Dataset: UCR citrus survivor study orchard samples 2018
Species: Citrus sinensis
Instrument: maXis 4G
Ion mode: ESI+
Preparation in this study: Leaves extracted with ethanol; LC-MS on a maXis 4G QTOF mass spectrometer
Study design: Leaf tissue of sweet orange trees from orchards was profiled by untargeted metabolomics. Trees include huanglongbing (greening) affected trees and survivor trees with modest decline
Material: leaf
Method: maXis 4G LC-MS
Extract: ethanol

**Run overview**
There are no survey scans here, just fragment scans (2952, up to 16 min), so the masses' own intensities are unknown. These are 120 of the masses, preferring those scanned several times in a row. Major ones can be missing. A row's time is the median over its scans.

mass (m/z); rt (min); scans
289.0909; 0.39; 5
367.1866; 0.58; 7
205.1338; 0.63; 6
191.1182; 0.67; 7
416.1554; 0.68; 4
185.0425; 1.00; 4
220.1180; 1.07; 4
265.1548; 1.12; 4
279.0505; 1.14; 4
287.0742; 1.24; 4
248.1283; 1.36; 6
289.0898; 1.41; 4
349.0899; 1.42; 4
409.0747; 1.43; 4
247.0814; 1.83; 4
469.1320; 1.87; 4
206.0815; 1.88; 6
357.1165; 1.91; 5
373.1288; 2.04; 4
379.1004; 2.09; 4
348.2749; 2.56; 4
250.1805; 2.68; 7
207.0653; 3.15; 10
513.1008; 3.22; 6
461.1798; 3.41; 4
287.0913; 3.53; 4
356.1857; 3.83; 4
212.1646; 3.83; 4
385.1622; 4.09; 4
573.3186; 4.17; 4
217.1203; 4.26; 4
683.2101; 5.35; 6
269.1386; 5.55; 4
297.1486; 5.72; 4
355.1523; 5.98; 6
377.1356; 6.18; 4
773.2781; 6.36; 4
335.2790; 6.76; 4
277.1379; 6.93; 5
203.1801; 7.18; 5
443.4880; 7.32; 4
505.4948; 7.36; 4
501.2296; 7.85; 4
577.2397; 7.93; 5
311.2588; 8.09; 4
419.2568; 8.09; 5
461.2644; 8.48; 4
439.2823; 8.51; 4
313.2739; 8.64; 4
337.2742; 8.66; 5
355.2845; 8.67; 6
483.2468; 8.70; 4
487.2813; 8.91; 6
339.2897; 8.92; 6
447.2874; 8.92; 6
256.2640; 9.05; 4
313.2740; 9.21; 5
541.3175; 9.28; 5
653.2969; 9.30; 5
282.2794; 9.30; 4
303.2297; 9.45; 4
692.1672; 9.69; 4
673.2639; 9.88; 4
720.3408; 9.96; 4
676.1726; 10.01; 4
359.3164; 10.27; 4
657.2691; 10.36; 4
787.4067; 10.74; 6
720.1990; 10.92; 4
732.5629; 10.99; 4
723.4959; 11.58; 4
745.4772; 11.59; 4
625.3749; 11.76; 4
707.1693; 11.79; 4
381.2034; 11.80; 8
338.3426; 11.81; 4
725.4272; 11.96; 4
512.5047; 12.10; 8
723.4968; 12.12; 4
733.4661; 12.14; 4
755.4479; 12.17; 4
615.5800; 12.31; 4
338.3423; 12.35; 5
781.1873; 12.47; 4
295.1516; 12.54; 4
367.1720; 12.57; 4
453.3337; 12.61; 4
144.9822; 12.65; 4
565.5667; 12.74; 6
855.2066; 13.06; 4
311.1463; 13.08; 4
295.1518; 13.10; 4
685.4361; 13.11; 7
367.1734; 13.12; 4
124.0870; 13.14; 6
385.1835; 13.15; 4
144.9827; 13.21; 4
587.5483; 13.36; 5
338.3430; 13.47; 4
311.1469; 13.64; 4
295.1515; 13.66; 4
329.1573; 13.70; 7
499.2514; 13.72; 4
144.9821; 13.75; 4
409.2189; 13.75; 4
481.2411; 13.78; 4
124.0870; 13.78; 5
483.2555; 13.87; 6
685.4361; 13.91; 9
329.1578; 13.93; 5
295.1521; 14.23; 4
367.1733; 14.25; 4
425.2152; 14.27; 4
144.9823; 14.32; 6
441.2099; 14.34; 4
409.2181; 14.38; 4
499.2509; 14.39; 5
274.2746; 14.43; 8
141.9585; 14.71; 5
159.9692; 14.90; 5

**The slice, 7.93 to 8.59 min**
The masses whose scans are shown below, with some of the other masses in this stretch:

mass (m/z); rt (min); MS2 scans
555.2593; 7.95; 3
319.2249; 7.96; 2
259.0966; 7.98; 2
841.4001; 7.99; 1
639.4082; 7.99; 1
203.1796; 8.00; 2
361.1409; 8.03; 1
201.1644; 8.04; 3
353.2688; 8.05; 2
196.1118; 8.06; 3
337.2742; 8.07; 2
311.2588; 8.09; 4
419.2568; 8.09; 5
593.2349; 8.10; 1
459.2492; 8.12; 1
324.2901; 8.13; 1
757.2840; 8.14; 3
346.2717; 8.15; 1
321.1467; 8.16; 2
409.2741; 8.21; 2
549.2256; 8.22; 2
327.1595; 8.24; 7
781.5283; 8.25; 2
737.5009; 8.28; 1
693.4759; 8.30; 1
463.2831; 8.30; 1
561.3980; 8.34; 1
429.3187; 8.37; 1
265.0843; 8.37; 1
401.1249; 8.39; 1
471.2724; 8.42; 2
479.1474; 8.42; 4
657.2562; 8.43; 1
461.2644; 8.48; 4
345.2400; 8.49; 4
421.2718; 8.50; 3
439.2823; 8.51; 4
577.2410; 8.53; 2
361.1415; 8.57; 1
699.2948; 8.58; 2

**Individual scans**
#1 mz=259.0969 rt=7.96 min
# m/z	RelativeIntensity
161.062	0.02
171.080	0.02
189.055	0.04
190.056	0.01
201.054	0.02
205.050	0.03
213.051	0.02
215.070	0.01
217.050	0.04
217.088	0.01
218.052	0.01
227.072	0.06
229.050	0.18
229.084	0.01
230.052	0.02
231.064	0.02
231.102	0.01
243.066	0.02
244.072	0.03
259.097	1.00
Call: C15H15O4+; most likely C15H14O4 as [M+H]+. No structure assigned. Class: Coumarins and derivatives.
Fragment ions: m/z 259.097 C15H15O4+ precursor | m/z 244.072 C14H12O4+• | m/z 231.102 C14H15O3+ | m/z 229.050 C13H9O4+ | m/z 217.050 C12H9O4+ | m/z 215.070 C13H11O3+ | m/z 205.050 C11H9O4+ | m/z 201.054 C12H9O3+ | m/z 189.055 C11H9O3+ | m/z 171.080 C12H11O+
Structure candidates for C15H14O4 [M+H]+, most likely first: Xanthoxyletin, COc1c2c(cc3oc(=O)ccc13)OC(C)(C)C=C2 (0.24) | 5-Methoxyseselin, COc1cc2c(c3oc(=O)ccc13)C=CC(C)(C)O2 (0.07) | not listed (0.69)

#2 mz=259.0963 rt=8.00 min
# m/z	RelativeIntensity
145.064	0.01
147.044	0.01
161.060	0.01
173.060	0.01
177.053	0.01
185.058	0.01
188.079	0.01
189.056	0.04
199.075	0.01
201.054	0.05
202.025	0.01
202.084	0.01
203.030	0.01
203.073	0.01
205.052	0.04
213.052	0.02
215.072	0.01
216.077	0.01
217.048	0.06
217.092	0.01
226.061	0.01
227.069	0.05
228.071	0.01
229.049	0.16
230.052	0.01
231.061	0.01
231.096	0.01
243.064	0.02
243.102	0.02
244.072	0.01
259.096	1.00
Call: C15H15O4+; most likely C15H14O4 as [M+H]+. No structure assigned.
Fragment ions: m/z 259.096 C15H15O4+ precursor | m/z 243.064 C14H11O4+ | m/z 229.049 C13H9O4+ | m/z 227.069 C14H11O3+ | m/z 201.054 C12H9O3+ | m/z 199.075 C13H11O2+ | m/z 173.060 C11H9O2+ | m/z 161.060 C10H9O2+ | m/z 147.044 C9H7O2+
Structure candidates for C15H14O4 [M+H]+, most likely first: Xanthoxyletin, COc1c2c(cc3oc(=O)ccc13)OC(C)(C)C=C2 (0.24) | 5-Methoxyseselin, COc1cc2c(c3oc(=O)ccc13)C=CC(C)(C)O2 (0.07) | not listed (0.69)

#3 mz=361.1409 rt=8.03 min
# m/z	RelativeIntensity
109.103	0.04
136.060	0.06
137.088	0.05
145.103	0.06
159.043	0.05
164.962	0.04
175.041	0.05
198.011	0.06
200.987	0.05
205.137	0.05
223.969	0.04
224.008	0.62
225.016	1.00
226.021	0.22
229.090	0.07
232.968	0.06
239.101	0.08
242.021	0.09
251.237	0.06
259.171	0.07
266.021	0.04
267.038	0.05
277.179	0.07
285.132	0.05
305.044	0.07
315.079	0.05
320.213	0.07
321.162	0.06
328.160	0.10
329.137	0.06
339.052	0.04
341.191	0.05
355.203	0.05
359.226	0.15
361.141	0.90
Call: Tentatively Bergamottin, CC(C)=CCCC(C)=CCOc1c2ccoc2cc2oc(=O)ccc12 or a related isomer (C21H22O4, [M+Na]+). Class: Prenol lipids.
Fragment ions: m/z 361.141 C21H22NaO4+ precursor | m/z 225.016 C11H6NaO4+ | m/z 159.043 C10H7O2+
Structure candidates for C21H22O4 [M+Na]+, most likely first: Bergamottin, CC(C)=CCCC(C)=CCOc1c2ccoc2cc2oc(=O)ccc12 (0.26) | C=CC(C)(CCC=C(C)C)Oc1c2ccoc2cc2oc(=O)ccc12 (0.12) | 8-geranyloxypsoralen, CC(C)=CCCC(C)=CCOc1c2occc2cc2ccc(=O)oc12 (0.10) | 4-(2,7-dimethylocta-2,6-dienoxy)furo[3,2-g]chromen-7-one, CC(C)=CCCC=C(C)COc1c2ccoc2cc2oc(=O)ccc12 (0.05) | not listed (0.47)

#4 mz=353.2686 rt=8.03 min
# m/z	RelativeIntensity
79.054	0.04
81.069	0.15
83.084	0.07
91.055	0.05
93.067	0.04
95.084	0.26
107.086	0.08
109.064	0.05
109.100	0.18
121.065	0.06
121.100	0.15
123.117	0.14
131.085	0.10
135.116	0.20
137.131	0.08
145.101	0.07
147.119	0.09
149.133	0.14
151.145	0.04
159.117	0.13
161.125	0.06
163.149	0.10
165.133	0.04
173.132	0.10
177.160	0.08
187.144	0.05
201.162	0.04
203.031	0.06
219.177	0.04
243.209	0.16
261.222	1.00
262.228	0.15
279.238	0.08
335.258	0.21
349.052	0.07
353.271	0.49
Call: C21H37O4+; most likely C21H36O4 as [M+H]+. No structure assigned. Class: Fatty Acyls.
Fragment ions: m/z 353.271 C21H37O4+ precursor | m/z 335.258 C21H35O3+ | m/z 261.222 C18H29O+ | m/z 173.132 C13H17+ | m/z 163.149 C12H19+ | m/z 159.117 C12H15+ | m/z 145.101 C11H13+ | m/z 135.116 C10H15+ | m/z 131.085 C10H11+ | m/z 123.117 C9H15+ | m/z 121.065 C8H9O+ | m/z 107.086 C8H11+ | m/z 91.055 C7H7+ | m/z 83.084 C6H11+ | m/z 81.069 C6H9+ | m/z 79.054 C6H7+

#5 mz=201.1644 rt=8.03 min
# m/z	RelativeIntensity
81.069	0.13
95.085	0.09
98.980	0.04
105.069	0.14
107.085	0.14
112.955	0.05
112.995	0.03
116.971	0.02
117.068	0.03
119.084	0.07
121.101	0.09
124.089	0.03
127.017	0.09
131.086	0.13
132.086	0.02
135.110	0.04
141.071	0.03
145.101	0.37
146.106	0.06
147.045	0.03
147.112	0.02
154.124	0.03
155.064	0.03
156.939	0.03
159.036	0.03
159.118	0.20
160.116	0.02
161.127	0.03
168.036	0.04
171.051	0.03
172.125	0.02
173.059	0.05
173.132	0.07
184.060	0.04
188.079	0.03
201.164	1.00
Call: Ion formula C15H21+; adduct and structure open.
Fragment ions: m/z 201.164 C15H21+ precursor | m/z 173.132 C13H17+ | m/z 145.101 C11H13+ | m/z 131.086 C10H11+ | m/z 121.101 C9H13+ | m/z 107.085 C8H11+ | m/z 105.069 C8H9+ | m/z 95.085 C7H11+ | m/z 81.069 C6H9+

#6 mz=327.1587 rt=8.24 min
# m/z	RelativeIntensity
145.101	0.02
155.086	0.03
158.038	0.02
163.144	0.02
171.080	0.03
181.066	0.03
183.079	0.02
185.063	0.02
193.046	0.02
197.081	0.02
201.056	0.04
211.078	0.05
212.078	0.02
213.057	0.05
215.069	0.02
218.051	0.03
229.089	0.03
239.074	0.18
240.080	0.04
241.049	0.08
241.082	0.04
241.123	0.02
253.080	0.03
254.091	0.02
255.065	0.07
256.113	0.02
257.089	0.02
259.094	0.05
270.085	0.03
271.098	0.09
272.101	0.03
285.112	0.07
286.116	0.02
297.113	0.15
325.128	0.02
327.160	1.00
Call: Ion formula C20H23O4+; adduct and structure open. A better scan would help confirm this.

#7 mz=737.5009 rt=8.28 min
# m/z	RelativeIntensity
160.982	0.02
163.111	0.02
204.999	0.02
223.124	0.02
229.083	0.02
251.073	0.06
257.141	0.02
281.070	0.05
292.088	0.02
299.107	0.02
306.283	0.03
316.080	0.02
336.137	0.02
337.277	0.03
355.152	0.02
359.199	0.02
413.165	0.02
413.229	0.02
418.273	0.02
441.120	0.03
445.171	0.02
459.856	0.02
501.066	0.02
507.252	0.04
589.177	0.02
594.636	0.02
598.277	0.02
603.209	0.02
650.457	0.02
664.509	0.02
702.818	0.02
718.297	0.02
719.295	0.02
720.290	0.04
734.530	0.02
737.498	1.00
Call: Ion formula probably C36H74NaO13+. Another ion of the same compound would help confirm this.

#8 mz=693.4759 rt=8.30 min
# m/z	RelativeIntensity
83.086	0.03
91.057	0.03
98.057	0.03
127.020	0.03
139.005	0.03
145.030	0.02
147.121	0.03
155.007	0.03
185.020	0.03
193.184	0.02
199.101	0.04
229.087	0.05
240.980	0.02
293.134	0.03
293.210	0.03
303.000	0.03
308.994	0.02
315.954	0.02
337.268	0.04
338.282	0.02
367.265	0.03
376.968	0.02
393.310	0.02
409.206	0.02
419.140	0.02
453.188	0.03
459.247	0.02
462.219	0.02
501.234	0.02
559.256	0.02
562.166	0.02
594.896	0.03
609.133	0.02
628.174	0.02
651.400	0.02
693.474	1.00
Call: Ion formula probably C34H70NaO12+. Another ion of the same compound would help confirm this.

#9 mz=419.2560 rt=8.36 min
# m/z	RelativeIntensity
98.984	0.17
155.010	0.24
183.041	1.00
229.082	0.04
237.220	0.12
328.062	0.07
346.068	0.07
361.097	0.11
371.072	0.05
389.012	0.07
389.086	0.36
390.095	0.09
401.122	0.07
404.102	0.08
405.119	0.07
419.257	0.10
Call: Ion formula probably C21H40O6P+. A better scan would help confirm this.
Fragment ions: m/z 419.257 C21H40O6P+ precursor | m/z 237.220 C16H29O+ | m/z 229.082 C7H18O6P+ | m/z 183.041 C5H12O5P+ | m/z 155.010 C3H8O5P+ | m/z 98.984 H4O4P+
Structure candidates for C21H39O6P [M+H]+, most likely first: CPA(18:1(9Z)/0:0), CCCCCCCCC=CCCCCCCCC(=O)OCC1COP(=O)(O)O1 (0.19) | CPA(18:1(11Z)/0:0), CCCCCCC=CCCCCCCCCCC(=O)OCC1COP(=O)(O)O1 (0.08) | CCCCCCCCC=CCCCCCCCC(=O)OC1COP(=O)(O)OC1 (0.03) | not listed (0.70)

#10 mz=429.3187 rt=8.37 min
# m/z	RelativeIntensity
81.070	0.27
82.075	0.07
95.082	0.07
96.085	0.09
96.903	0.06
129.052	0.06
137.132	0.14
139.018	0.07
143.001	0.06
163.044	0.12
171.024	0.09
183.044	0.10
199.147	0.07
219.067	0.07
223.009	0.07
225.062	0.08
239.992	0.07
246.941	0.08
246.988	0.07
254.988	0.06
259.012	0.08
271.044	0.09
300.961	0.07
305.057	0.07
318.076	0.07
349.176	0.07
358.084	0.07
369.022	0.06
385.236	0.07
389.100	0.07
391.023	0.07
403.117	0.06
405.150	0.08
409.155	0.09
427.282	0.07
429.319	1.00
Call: By mass alone: 137.132 C10H17+, 81.070 C6H9+.

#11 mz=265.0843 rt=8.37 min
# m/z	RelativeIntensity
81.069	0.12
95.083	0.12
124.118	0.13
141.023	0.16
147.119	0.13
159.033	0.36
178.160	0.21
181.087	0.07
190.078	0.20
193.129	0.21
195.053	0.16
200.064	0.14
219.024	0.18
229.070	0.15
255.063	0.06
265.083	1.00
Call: Ion formula probably C15H14NaO3+. Another ion of the same compound would help confirm this. Much of the strong signal is not assigned to this ion.

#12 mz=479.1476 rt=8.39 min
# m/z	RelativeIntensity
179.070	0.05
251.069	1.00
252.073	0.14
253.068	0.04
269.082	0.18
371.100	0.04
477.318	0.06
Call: Ion formula C28H24NaO6+; adduct and structure open.
Fragment ions: m/z 269.082 C16H13O4+ | m/z 253.068 C10H14NaO6+ | m/z 251.069 C16H11O3+ | m/z 179.070 C10H11O3+

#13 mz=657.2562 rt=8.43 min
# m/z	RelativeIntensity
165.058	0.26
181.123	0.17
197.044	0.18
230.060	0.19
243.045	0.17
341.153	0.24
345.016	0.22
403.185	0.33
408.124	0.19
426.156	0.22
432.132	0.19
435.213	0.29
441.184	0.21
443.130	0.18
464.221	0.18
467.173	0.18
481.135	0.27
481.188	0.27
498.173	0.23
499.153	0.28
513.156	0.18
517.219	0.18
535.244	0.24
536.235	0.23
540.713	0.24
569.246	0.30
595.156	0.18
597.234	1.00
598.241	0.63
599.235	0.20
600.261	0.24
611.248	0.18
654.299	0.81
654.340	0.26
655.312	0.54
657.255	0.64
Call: Ion formula probably C35H37N4O9+. A better scan would help confirm this.
Fragment ions: m/z 657.255 C35H37N4O9+ precursor | m/z 611.248 C34H35N4O7+ | m/z 599.235 C34H35N2O8+ | m/z 597.234 C33H33N4O7+ | m/z 513.156 C30H25O8+ | m/z 499.153 C33H23O5+ | m/z 481.135 C23H21N4O8+ | m/z 464.221 C31H30NO3+ | m/z 443.130 C21H21N3O8+• | m/z 441.184 C32H25O2+ | m/z 432.132 C27H18N3O3+ | m/z 426.156 C23H24NO7+ | m/z 408.124 C26H18NO4+ | m/z 403.185 C21H27N2O6+ | m/z 341.153 C24H21O2+ | m/z 197.044 C9H9O5+ | m/z 165.058 C12H7N+•

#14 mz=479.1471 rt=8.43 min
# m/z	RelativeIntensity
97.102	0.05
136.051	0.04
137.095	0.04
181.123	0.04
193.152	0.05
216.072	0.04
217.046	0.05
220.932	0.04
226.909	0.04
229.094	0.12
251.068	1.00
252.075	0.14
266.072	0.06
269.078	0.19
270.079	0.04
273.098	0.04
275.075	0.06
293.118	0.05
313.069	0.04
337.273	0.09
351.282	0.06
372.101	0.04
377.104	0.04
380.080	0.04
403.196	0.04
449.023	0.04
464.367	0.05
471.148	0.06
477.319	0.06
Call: Ion formula probably C28H24NaO6+. A better scan would help confirm this.
Fragment ions: m/z 293.118 C19H17O3+ | m/z 269.078 C14H14NaO4+ | m/z 252.075 C14H13NaO3+• | m/z 251.068 C14H12NaO3+ | m/z 217.046 C10H10NaO4+ | m/z 137.095 C9H13O+ | m/z 97.102 C7H13+

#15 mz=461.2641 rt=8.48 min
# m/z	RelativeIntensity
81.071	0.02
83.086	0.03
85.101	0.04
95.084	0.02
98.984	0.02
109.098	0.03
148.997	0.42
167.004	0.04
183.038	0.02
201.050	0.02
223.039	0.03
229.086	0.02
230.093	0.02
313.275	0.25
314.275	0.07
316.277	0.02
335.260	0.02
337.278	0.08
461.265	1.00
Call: Ion formula C21H43NaO7P+; adduct and structure open.
Fragment ions: m/z 461.265 C21H43NaO7P+ precursor | m/z 313.275 C19H37O3+ | m/z 148.997 C2H7NaO4P+ | m/z 85.101 C6H13+ | m/z 83.086 C6H11+
Structure candidates for C21H43O7P [M+Na]+, most likely first: CCCCCCCCCCCCCCCC(=O)OCC(O)COP(=O)(O)OCC (0.31) | CCCCCCCCCCCCCCCC(=O)OCC(O)COP(=O)(OC)OC (0.07) | not listed (0.62)

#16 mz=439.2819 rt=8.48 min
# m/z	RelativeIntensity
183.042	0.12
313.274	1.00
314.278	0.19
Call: Tentatively CCCCCCCCCCCCCCCC(=O)OCC(O)COP(=O)(O)OCC or a related isomer (C21H43O7P, [M+H]+). Class: Glycerophospholipids.
Fragment ions: m/z 313.274 C19H37O3+ | m/z 183.042 C5H12O5P+

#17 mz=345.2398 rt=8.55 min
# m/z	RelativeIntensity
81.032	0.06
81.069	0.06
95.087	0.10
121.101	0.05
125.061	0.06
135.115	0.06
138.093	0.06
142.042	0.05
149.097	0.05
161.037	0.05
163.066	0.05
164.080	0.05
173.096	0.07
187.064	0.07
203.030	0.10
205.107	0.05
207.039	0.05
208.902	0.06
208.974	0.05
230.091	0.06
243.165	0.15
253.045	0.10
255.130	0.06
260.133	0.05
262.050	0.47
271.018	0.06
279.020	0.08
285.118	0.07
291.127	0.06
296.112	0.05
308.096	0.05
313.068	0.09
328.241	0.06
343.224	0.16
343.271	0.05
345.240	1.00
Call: Ion formula probably C20H34NaO3+. A better scan would help confirm this.

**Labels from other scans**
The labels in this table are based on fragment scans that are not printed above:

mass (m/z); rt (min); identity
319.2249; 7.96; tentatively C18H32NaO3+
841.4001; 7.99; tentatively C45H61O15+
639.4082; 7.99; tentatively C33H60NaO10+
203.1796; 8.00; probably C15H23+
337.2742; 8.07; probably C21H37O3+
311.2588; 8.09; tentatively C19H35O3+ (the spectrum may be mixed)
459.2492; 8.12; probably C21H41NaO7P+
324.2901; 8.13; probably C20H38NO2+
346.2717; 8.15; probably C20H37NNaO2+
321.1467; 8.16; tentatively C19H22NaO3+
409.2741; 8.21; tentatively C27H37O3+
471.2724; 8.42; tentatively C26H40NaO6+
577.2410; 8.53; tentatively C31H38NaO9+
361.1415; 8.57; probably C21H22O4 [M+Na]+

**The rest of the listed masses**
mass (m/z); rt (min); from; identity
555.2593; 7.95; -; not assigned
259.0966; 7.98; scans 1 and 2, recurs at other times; probably C15H14O4 [M+H]+ (perhaps background, or a peak's tail)
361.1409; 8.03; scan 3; tentatively Bergamottin or an isomer, C21H22O4 [M+Na]+
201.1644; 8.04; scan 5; C15H21+
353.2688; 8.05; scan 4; probably C21H36O4 [M+H]+
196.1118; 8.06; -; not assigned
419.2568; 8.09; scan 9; tentatively C21H40O6P+
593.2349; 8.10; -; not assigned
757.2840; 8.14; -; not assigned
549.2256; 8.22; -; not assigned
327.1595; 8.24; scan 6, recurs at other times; probably C20H23O4+ (perhaps background, or a peak's tail)
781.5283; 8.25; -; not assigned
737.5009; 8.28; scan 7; tentatively C36H74NaO13+
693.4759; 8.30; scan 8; tentatively C34H70NaO12+
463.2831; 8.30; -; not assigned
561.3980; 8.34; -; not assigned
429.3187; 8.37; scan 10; not assigned
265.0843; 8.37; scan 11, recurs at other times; tentatively C15H14NaO3+ (the spectrum may be mixed) (perhaps background, or a peak's tail)
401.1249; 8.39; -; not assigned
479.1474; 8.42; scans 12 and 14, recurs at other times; C28H24NaO6+ (perhaps background, or a peak's tail)
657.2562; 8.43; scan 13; tentatively C35H37N4O9+
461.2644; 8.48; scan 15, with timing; probably [M+Na]+ of the molecule that gives 439.2823 (tentatively CCCCCCCCCCCCCCCC(=O)OCC(O)COP(=O)(O)OCC or an isomer)
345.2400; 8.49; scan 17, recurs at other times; tentatively C20H34NaO3+ (perhaps background, or a peak's tail)
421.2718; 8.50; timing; probably [M+H-H2O]+ of the molecule that gives 439.2823 (tentatively CCCCCCCCCCCCCCCC(=O)OCC(O)COP(=O)(O)OCC or an isomer)
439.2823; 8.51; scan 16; tentatively CCCCCCCCCCCCCCCC(=O)OCC(O)COP(=O)(O)OCC or an isomer, C21H43O7P [M+H]+
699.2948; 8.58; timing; probably [2M+Na]+ of the molecule that gives 361.1415 (C21H22O4)

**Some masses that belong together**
- At 8.51 min, 3 masses probably come from one molecule, tentatively CCCCCCCCCCCCCCCC(=O)OCC(O)COP(=O)(O)OCC or an isomer (C21H43O7P): 439.2823 [M+H]+, 461.2644 [M+Na]+ and 421.2718 [M+H-H2O]+.
- At 8.57 min, 2 masses probably come from one molecule, C21H22O4: 361.1415 [M+Na]+ and 699.2948 [2M+Na]+.